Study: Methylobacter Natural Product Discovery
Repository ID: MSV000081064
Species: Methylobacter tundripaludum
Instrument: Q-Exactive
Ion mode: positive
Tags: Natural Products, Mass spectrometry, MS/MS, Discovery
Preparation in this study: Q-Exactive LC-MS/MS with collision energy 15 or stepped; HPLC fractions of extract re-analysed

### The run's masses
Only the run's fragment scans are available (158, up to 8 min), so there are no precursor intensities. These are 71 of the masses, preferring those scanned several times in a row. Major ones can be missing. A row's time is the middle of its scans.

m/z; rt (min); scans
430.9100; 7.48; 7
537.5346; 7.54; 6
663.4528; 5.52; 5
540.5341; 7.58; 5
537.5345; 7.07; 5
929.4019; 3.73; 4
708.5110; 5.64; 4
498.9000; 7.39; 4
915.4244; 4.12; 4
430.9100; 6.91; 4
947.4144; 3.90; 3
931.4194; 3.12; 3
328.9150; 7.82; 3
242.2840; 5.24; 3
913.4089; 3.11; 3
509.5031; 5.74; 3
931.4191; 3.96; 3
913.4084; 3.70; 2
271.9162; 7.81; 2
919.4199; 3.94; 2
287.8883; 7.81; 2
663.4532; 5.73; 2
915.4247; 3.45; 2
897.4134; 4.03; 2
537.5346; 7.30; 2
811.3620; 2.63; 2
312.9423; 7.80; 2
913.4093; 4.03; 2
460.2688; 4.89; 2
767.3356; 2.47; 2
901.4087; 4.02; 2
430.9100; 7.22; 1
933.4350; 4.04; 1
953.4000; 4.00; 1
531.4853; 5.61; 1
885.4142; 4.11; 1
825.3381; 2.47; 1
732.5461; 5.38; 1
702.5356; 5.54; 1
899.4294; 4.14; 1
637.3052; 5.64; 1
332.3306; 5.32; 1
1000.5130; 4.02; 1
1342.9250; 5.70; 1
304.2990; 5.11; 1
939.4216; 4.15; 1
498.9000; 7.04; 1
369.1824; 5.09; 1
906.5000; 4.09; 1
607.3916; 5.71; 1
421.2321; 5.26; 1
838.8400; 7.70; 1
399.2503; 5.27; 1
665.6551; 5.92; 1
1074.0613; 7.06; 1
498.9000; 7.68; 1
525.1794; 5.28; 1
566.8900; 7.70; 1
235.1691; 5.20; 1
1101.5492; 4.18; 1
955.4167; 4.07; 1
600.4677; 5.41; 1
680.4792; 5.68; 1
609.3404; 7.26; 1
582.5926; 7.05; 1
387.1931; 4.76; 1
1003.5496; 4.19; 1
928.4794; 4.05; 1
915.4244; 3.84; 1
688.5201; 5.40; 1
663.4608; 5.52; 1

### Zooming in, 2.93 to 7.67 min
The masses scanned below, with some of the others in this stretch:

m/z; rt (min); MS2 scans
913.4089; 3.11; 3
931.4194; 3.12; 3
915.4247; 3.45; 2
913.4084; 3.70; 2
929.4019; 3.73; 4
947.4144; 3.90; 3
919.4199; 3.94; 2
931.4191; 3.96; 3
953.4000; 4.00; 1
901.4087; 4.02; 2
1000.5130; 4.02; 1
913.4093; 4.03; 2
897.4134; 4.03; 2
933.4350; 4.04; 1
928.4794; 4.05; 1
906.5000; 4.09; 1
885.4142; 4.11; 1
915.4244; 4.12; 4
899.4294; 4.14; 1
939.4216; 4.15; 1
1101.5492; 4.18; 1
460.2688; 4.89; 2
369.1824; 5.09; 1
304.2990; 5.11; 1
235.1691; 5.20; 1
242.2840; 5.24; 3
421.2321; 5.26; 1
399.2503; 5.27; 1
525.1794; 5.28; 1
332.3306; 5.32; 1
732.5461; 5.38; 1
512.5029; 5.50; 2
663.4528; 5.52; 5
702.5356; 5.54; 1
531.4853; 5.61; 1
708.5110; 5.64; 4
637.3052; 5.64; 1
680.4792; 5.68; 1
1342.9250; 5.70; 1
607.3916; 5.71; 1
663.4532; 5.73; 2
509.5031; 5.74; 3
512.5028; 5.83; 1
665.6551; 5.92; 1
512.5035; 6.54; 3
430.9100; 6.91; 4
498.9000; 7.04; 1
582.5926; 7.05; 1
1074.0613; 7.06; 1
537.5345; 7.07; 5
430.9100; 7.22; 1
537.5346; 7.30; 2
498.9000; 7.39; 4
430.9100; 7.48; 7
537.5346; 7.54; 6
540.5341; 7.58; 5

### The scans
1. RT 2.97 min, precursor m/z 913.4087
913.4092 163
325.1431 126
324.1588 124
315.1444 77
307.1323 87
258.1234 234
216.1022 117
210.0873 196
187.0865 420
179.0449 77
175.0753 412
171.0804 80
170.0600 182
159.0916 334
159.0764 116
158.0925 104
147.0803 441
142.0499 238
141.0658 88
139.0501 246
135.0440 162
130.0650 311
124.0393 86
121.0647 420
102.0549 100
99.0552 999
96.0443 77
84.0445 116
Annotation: Tentative composition C46H57N8O12+. (p = 0.59).
Peaks:
84.0445 C4H6NO+
96.0443 C5H6NO+
99.0552 C4H7N2O+
102.0549 C4H8NO2+
121.0647 C8H9O+
124.0393 C6H6NO2+
130.0650 C9H8N+
135.0440 C8H7O2+
139.0501 C6H7N2O2+
141.0658 C6H9N2O2+
142.0499 C6H8NO3+
147.0803 C10H11O+
158.0925 C6H12N3O2+
170.0600 C11H8NO+
171.0804 C12H11O+
175.0753 C11H11O2+
179.0449 C8H7N2O3+
187.0865 C11H11N2O+
210.0873 C9H12N3O3+
216.1022 C13H14NO2+
258.1234 C14H16N3O2+
324.1588 C20H22NO3+
325.1431 C20H21O4+
913.4092 C46H57N8O12+ precursor

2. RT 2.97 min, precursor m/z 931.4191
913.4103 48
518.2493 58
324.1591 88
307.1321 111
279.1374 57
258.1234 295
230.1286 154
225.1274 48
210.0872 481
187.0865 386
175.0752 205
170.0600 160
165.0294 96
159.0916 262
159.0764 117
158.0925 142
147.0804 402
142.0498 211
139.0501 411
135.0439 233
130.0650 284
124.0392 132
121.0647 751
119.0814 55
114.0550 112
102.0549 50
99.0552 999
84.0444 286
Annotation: C46H59N8O13+; most likely C46H58N8O13 as [M+H]+. No structure assigned. (p = 0.77).
Peaks:
84.0444 C4H6NO+
99.0552 C4H7N2O+
102.0549 C4H8NO2+
114.0550 C5H8NO2+
119.0814 C4H11N2O2+
121.0647 C8H9O+
124.0392 C6H6NO2+
130.0650 C9H8N+
135.0439 C8H7O2+
139.0501 C6H7N2O2+
142.0498 C6H8NO3+
147.0804 C10H11O+
158.0925 C6H12N3O2+
165.0294 C7H5N2O3+
170.0600 C11H8NO+
175.0752 C11H11O2+
187.0865 C11H11N2O+
210.0872 C9H12N3O3+
225.1274 C16H17O+
230.1286 C13H16N3O+
258.1234 C14H16N3O2+
279.1374 C19H19O2+
324.1591 C20H22NO3+
913.4103 C46H57N8O12+ (H2O lost)

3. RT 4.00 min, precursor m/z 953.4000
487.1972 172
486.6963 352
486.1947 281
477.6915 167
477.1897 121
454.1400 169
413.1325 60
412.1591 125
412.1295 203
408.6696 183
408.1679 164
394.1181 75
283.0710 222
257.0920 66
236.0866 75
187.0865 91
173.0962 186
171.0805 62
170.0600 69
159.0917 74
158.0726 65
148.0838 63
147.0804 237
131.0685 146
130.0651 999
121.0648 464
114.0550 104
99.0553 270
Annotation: By mass alone: 130.0651 C9H8N+, 114.0550 C5H8NO2+, 99.0553 C4H7N2O+. Commonly read as 130.0651 (indole methylene), though other structures fit.

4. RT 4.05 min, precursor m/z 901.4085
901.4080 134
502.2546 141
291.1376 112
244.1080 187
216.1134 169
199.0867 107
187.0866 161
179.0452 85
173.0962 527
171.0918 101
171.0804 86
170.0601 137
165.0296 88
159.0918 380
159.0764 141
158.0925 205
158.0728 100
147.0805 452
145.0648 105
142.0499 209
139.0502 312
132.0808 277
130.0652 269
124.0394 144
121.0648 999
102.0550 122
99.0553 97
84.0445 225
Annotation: C45H57N8O12+; most likely C45H56N8O12 as [M+H]+. No structure assigned. (p = 0.74).
Peaks:
84.0445 C4H6NO+
99.0553 C4H7N2O+
102.0550 C4H8NO2+
121.0648 C8H9O+
124.0394 C6H6NO2+
130.0652 C9H8N+
132.0808 C9H10N+
139.0502 C6H7N2O2+
142.0499 C6H8NO3+
145.0648 C10H9O+
147.0805 C10H11O+
158.0925 C6H12N3O2+
165.0296 C7H5N2O3+
170.0601 C11H8NO+
171.0804 C12H11O+
171.0918 C11H11N2+
173.0962 C12H13O+
179.0452 C8H7N2O3+
187.0866 C11H11N2O+
199.0867 C12H11N2O+
216.1134 C12H14N3O+
244.1080 C13H14N3O2+
901.4080 C45H57N8O12+ precursor

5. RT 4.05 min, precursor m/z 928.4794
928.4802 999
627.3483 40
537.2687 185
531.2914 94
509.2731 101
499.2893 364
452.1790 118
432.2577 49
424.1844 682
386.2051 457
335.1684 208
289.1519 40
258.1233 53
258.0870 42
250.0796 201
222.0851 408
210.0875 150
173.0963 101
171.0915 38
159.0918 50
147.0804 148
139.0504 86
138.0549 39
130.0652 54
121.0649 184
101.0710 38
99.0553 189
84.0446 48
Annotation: By mass alone: 171.0915 C11H11N2+, 139.0504 C6H7N2O2+, 130.0652 C9H8N+, 121.0649 C8H9O+, 101.0710 C4H9N2O+, 99.0553 C4H7N2O+, 84.0446 C4H6NO+.

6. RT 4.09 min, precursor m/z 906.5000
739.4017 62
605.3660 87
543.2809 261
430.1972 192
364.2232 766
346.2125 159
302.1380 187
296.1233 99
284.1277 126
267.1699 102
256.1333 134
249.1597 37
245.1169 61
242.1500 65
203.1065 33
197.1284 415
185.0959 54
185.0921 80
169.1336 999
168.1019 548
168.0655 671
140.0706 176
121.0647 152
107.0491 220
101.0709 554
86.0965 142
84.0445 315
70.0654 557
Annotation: By mass alone: 101.0709 C4H9N2O+, 86.0965 C5H12N+, 84.0445 C4H6NO+, 70.0654 C4H8N+. Commonly read as 84.0445 (glutamate or glutamine fragment), 70.0654 (proline immonium), though other structures fit.

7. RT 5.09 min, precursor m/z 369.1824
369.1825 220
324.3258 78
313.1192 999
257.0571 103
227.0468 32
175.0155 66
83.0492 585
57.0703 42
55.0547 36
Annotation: Tentative composition C21H25N2O4+. (p = 0.73).
Peaks:
57.0703 C4H9+
83.0492 C5H7O+
257.0571 C13H9N2O4+
313.1192 C17H17N2O4+ (C4H8 lost)
369.1825 C21H25N2O4+ precursor

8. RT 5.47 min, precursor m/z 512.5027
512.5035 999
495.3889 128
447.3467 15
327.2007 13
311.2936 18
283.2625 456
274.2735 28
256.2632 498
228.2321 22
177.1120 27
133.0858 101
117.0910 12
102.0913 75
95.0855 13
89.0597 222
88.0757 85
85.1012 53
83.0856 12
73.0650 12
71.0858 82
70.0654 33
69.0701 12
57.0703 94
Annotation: Ion formula C32H66NO3+; adduct and structure open. This scan alone may not settle the call. (p = 0.95).
Peaks:
57.0703 C4H9+
70.0654 C4H8N+
71.0858 C5H11+
85.1012 C6H13+
88.0757 C4H10NO+
102.0913 C5H12NO+
228.2321 C14H30NO+
256.2632 C16H34NO+
274.2735 C16H36NO2+
283.2625 C18H35O2+
512.5035 C32H66NO3+ precursor

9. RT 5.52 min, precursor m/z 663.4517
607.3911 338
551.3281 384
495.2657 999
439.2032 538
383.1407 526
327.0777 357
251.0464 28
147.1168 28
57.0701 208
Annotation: Ion formula C42H64O4P+; adduct and structure open. (p = 1.00). Likely class: Organic phosphoric acids and derivatives.
Peaks:
57.0701 C4H9+
327.0777 C18H16O4P+
383.1407 C22H24O4P+
439.2032 C26H32O4P+
495.2657 C30H40O4P+
551.3281 C34H48O4P+
607.3911 C38H56O4P+ (C4H8 lost)

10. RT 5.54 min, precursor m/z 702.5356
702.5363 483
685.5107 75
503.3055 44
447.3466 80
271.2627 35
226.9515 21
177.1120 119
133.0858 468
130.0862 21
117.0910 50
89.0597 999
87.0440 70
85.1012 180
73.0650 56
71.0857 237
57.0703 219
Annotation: C35H76NO12+; most likely C35H72O12 as [M+NH4]+. No structure assigned. (p = 0.94). Likely class: Organooxygen compounds.
Peaks:
57.0703 C4H9+
71.0857 C5H11+
73.0650 C4H9O+
85.1012 C6H13+
87.0440 C4H7O2+
89.0597 C4H9O2+
117.0910 C6H13O2+
133.0858 C6H13O3+
177.1120 C8H17O4+
503.3055 C22H47O12+
685.5107 C35H73O12+ (NH3 lost)
702.5363 C35H76NO12+ precursor

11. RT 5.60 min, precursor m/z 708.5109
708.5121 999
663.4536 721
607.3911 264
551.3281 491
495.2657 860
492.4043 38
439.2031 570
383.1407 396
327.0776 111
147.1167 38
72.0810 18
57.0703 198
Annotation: Neutral losses: C2H7N to 663.4536. By mass alone: 57.0703 C4H9+.

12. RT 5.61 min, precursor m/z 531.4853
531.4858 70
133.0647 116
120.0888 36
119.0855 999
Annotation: Likely N-[2-(tetradecanoylamino)ethyl]hexadecanamide, CCCCCCCCCCCCCCCC(=O)NCCNC(=O)CCCCCCCCCCCCC or a close isomer (C32H64N2O2, [M+Na]+). (p = 0.73). Likely class: Fatty Acyls. This ion alone may not settle the call.
Peaks:
119.0855 C9H11+
133.0647 C9H9O+
531.4858 C32H64N2NaO2+ precursor

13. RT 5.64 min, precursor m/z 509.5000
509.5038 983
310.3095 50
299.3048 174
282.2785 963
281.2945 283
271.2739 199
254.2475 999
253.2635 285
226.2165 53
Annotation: Likely N-[2-(tetradecanoylamino)ethyl]hexadecanamide, CCCCCCCCCCCCCCCC(=O)NCCNC(=O)CCCCCCCCCCCCC or a close isomer (C32H64N2O2, [M+H]+). (p = 0.79). Likely class: Fatty Acyls.
Peaks:
226.2165 C14H28NO+
253.2635 C16H33N2+
254.2475 C16H32NO+
271.2739 C16H35N2O+
281.2945 C18H37N2+
282.2785 C18H36NO+
299.3048 C18H39N2O+
310.3095 C20H40NO+
509.5038 C32H65N2O2+ precursor

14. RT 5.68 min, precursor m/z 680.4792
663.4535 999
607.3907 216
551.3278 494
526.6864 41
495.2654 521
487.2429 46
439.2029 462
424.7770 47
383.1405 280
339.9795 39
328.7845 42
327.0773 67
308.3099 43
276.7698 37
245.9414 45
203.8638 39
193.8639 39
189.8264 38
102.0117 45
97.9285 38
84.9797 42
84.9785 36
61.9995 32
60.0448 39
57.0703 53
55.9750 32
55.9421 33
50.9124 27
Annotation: [M+NH4]+ of C42H63O4P, probably Tris(2,4-di-tert-butylphenyl)phosphate, CC(C)(C)c1ccc(OP(=O)(Oc2ccc(C(C)(C)C)cc2C(C)(C)C)Oc2ccc(C(C)(C)C)cc2C(C)(C)C)c(C(C)(C)C)c1. (p = 0.81). Likely class: Organic phosphoric acids and derivatives.
Peaks:
57.0703 C4H9+ (*C(C)(C)C)
327.0773 C18H16O4P+
383.1405 C22H24O4P+
439.2029 C26H32O4P+
495.2654 C30H40O4P+
551.3278 C34H48O4P+
607.3907 C38H56O4P+ (C4H11N lost)
663.4535 C42H64O4P+ (NH3 lost)
Candidates for C42H63O4P [M+NH4]+, with the chance of each:
0.81 Tris(2,4-di-tert-butylphenyl)phosphate, CC(C)(C)c1ccc(OP(=O)(Oc2ccc(C(C)(C)C)cc2C(C)(C)C)Oc2ccc(C(C)(C)C)cc2C(C)(C)C)c(C(C)(C)C)c1
0.19 not listed

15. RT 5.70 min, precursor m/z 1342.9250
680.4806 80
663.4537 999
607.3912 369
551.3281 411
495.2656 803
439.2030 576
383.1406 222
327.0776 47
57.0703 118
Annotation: Appears at about the same time as scan 14, and together they fit one molecule, C42H63O4P, as [M+NH4]+ there and [2M+NH4]+ here. That would make the ion C84H130NO8P2+.

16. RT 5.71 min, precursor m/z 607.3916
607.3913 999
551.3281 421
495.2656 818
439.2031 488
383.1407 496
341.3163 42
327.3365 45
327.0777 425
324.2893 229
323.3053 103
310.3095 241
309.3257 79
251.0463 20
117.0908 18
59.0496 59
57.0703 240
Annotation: C38H56O4P+; most likely C38H55O4P as [M+H]+. No structure assigned. (p = 0.95).
Peaks:
57.0703 C4H9+
59.0496 C3H7O+
327.0777 C18H16O4P+
383.1407 C22H24O4P+
439.2031 C26H32O4P+
495.2656 C30H40O4P+
551.3281 C34H48O4P+ (C4H8 lost)
607.3913 C38H56O4P+ precursor
Candidates for C38H55O4P [M+H]+, with the chance of each:
0.15 CC(C)(C)c1ccc(OP(=O)(Oc2ccc(C(C)(C)C)cc2C(C)(C)C)Oc2ccc(C(C)(C)C)cc2C(C)(C)C)cc1 (in silico)
0.14 (2-tert-butylphenyl) bis(2,4-ditert-butylphenyl) phosphate, CC(C)(C)c1ccc(OP(=O)(Oc2ccccc2C(C)(C)C)Oc2ccc(C(C)(C)C)cc2C(C)(C)C)c(C(C)(C)C)c1
0.71 not listed

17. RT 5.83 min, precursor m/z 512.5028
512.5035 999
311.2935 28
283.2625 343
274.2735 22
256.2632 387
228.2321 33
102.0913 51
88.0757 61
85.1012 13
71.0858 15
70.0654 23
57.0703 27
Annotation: Ion formula C32H66NO3+; adduct and structure open. (p = 0.99).
Peaks:
57.0703 C4H9+
70.0654 C4H8N+
88.0757 C4H10NO+
102.0913 C5H12NO+
228.2321 C14H30NO+
256.2632 C16H34NO+
274.2735 C16H36NO2+
283.2625 C18H35O2+
311.2935 C20H39O2+
512.5035 C32H66NO3+ precursor

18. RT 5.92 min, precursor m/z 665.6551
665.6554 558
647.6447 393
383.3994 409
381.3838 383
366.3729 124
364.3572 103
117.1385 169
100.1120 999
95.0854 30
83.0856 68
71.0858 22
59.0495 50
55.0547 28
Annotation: C42H85N2O3+; most likely C42H84N2O3 as [M+H]+. No structure assigned. (p = 0.99).
Peaks:
59.0495 C3H7O+
83.0856 C6H11+
100.1120 C6H14N+
117.1385 C6H17N2+
364.3572 C24H46NO+
366.3729 C24H48NO+
381.3838 C24H49N2O+
383.3994 C24H51N2O+
647.6447 C42H83N2O2+ (H2O lost)
665.6554 C42H85N2O3+ precursor
Candidates for C42H84N2O3 [M+H]+, with the chance of each:
0.18 CCCCCCCCCCCCCCCCCC(=O)NCCCCCCNC(=O)CCCCCCCCCCC(O)CCCCCC (in silico)
0.03 CCCCCCCCCCCCCCCCCC(=O)NCCCCCCNC(=O)CC(O)CCCCCCCCCCCCCCC (in silico)
0.79 not listed

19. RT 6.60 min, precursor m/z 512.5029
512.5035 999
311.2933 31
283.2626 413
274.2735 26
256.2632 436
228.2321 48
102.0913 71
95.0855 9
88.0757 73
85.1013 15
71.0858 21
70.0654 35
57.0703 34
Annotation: Ion formula C32H66NO3+; adduct and structure open. (p = 0.99).
Peaks:
57.0703 C4H9+
70.0654 C4H8N+
71.0858 C5H11+
88.0757 C4H10NO+
102.0913 C5H12NO+
228.2321 C14H30NO+
256.2632 C16H34NO+
274.2735 C16H36NO2+
283.2626 C18H35O2+
311.2933 C20H39O2+
512.5035 C32H66NO3+ precursor

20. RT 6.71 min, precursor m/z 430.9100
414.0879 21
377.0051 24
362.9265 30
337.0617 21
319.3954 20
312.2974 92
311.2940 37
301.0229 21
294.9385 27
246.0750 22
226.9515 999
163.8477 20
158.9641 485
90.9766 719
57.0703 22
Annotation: Reads as salt cluster ion. (p = 0.80)

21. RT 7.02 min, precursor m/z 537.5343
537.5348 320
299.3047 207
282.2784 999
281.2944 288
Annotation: Likely N-[2-(hexadecanoylamino)ethyl]hexadecanamide, CCCCCCCCCCCCCCCC(=O)NCCNC(=O)CCCCCCCCCCCCCCC or a close isomer (C34H68N2O2, [M+H]+). (p = 0.73). Likely class: Fatty Acyls.
Peaks:
281.2944 C18H37N2+
282.2784 C18H36NO+
299.3047 C18H39N2O+
537.5348 C34H69N2O2+ precursor

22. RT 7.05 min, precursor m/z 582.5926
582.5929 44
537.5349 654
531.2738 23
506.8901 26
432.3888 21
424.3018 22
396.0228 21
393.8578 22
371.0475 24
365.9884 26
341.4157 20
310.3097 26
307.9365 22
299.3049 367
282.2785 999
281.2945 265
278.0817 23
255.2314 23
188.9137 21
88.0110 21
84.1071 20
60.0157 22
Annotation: [M+NH4]+ of C36H72N2O2; a weak lead is N-[2-(hexadecanoylamino)ethyl]octadecanamide, CCCCCCCCCCCCCCCCCC(=O)NCCNC(=O)CCCCCCCCCCCCCCC or something close to it. (p = 0.63).
Peaks:
281.2945 C18H37N2+
282.2785 C18H36NO+
299.3049 C18H39N2O+
537.5349 C34H69N2O2+ (C2H7N lost)
582.5929 C36H76N3O2+ precursor

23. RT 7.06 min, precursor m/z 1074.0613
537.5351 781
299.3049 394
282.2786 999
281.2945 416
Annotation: Elutes with scan 21, and the two masses fit one molecule, C34H68N2O2, as [M+H]+ there and [2M+H]+ here. That would make the ion C68H137N4O4+.
Peaks:
281.2945 C18H37N2+
282.2786 C18H36NO+
299.3049 C18H39N2O+

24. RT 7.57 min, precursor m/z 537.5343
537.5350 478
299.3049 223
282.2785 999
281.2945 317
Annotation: Likely N-[2-(hexadecanoylamino)ethyl]hexadecanamide, CCCCCCCCCCCCCCCC(=O)NCCNC(=O)CCCCCCCCCCCCCCC or a close isomer (C34H68N2O2, [M+H]+). (p = 0.73). Likely class: Fatty Acyls.
Peaks:
281.2945 C18H37N2+
282.2785 C18H36NO+
299.3049 C18H39N2O+
537.5350 C34H69N2O2+ precursor

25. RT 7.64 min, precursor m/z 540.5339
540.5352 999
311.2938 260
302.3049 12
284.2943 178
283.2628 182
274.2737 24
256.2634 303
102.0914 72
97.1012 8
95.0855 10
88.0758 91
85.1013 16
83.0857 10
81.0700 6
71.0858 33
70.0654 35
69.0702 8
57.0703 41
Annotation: Ion formula C34H70NO3+; adduct and structure open. (p = 0.99).
Peaks:
57.0703 C4H9+
70.0654 C4H8N+
71.0858 C5H11+
85.1013 C6H13+
88.0758 C4H10NO+
102.0914 C5H12NO+
256.2634 C16H34NO+
274.2737 C16H36NO2+
283.2628 C18H35O2+
284.2943 C18H38NO+
311.2938 C20H39O2+
540.5352 C34H70NO3+ precursor

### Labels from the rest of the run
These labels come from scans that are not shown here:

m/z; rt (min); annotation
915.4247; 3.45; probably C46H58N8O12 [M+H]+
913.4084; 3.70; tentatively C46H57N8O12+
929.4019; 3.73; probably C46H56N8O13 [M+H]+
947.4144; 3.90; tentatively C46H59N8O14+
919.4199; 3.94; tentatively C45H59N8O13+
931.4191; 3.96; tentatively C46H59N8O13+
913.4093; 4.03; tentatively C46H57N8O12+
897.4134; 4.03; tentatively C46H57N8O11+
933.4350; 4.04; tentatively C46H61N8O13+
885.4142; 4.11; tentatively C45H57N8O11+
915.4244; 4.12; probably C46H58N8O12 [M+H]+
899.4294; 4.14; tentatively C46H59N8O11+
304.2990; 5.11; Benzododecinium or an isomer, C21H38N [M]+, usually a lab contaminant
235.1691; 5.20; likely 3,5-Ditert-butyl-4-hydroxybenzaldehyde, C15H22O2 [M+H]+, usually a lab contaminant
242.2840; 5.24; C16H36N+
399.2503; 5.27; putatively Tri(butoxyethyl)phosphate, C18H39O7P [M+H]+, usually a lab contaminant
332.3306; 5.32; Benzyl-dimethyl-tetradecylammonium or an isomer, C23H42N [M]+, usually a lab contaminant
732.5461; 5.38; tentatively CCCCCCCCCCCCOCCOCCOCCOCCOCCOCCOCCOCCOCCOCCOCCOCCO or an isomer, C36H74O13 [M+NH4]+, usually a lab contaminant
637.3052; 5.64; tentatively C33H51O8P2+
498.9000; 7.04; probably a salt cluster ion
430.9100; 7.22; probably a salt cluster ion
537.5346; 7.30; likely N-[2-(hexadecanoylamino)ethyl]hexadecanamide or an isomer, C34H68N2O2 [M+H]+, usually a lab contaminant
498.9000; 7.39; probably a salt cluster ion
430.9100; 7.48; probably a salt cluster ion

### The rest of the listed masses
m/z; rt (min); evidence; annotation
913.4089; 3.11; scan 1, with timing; probably [M+H-H2O]+ of the molecule that gives 931.4194 (C46H58N8O13)
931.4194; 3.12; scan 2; probably C46H58N8O13 [M+H]+
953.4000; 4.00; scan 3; no label
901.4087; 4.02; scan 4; probably C45H56N8O12 [M+H]+
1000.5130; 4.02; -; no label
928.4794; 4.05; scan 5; no label
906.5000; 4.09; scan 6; no label
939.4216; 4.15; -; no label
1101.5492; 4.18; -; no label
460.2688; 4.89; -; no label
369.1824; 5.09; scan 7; tentatively C21H25N2O4+
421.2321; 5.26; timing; probably [M+Na]+ of the molecule that gives 399.2503 (putatively Tri(butoxyethyl)phosphate), usually a lab contaminant
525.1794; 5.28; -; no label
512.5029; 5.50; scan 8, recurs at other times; probably C32H66NO3+ (perhaps background, or a peak's tail)
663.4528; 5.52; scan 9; C42H64O4P+
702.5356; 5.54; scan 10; probably C35H72O12 [M+NH4]+
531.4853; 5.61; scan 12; likely N-[2-(tetradecanoylamino)ethyl]hexadecanamide or an isomer, C32H64N2O2 [M+Na]+, usually a lab contaminant
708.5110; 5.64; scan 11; no label
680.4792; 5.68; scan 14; likely Tris(2,4-di-tert-butylphenyl)phosphate, C42H63O4P [M+NH4]+, usually a lab contaminant
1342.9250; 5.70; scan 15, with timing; probably [2M+NH4]+ of the molecule that gives 680.4792 (likely Tris(2,4-di-tert-butylphenyl)phosphate), usually a lab contaminant
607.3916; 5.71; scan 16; probably C38H55O4P [M+H]+
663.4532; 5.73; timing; probably [M+H]+ of the molecule that gives 680.4792 (likely Tris(2,4-di-tert-butylphenyl)phosphate), usually a lab contaminant
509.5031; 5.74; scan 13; likely N-[2-(tetradecanoylamino)ethyl]hexadecanamide or an isomer, C32H64N2O2 [M+H]+, usually a lab contaminant
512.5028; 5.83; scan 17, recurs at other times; C32H66NO3+ (perhaps background, or a peak's tail)
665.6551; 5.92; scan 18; probably C42H84N2O3 [M+H]+
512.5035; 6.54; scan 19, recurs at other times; C32H66NO3+ (perhaps background, or a peak's tail)
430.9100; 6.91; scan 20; probably a salt cluster ion
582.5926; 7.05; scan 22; tentatively N-[2-(hexadecanoylamino)ethyl]octadecanamide or an isomer, C36H72N2O2 [M+NH4]+, usually a lab contaminant
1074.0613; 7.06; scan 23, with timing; probably [2M+H]+ of the molecule that gives 537.5345 (likely N-[2-(hexadecanoylamino)ethyl]hexadecanamide or an isomer), usually a lab contaminant
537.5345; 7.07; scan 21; likely N-[2-(hexadecanoylamino)ethyl]hexadecanamide or an isomer, C34H68N2O2 [M+H]+, usually a lab contaminant
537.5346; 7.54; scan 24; likely N-[2-(hexadecanoylamino)ethyl]hexadecanamide or an isomer, C34H68N2O2 [M+H]+, usually a lab contaminant
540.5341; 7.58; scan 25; C34H70NO3+

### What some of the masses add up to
- At 3.12 min, 2 masses probably come from one molecule, C46H58N8O13: 931.4194 [M+H]+ and 913.4089 [M+H-H2O]+.
- At 5.27 min, 2 masses probably come from one molecule, putatively Tri(butoxyethyl)phosphate (C18H39O7P), usually a lab contaminant: 399.2503 [M+H]+ and 421.2321 [M+Na]+.
- At 5.68 min, 3 masses probably come from one molecule, likely Tris(2,4-di-tert-butylphenyl)phosphate (C42H63O4P), usually a lab contaminant: 680.4792 [M+NH4]+, 663.4532 [M+H]+ and 1342.9250 [2M+NH4]+.
- At 7.07 min, 2 masses probably come from one molecule, likely N-[2-(hexadecanoylamino)ethyl]hexadecanamide or an isomer (C34H68N2O2), usually a lab contaminant: 537.5345 [M+H]+ and 1074.0613 [2M+H]+.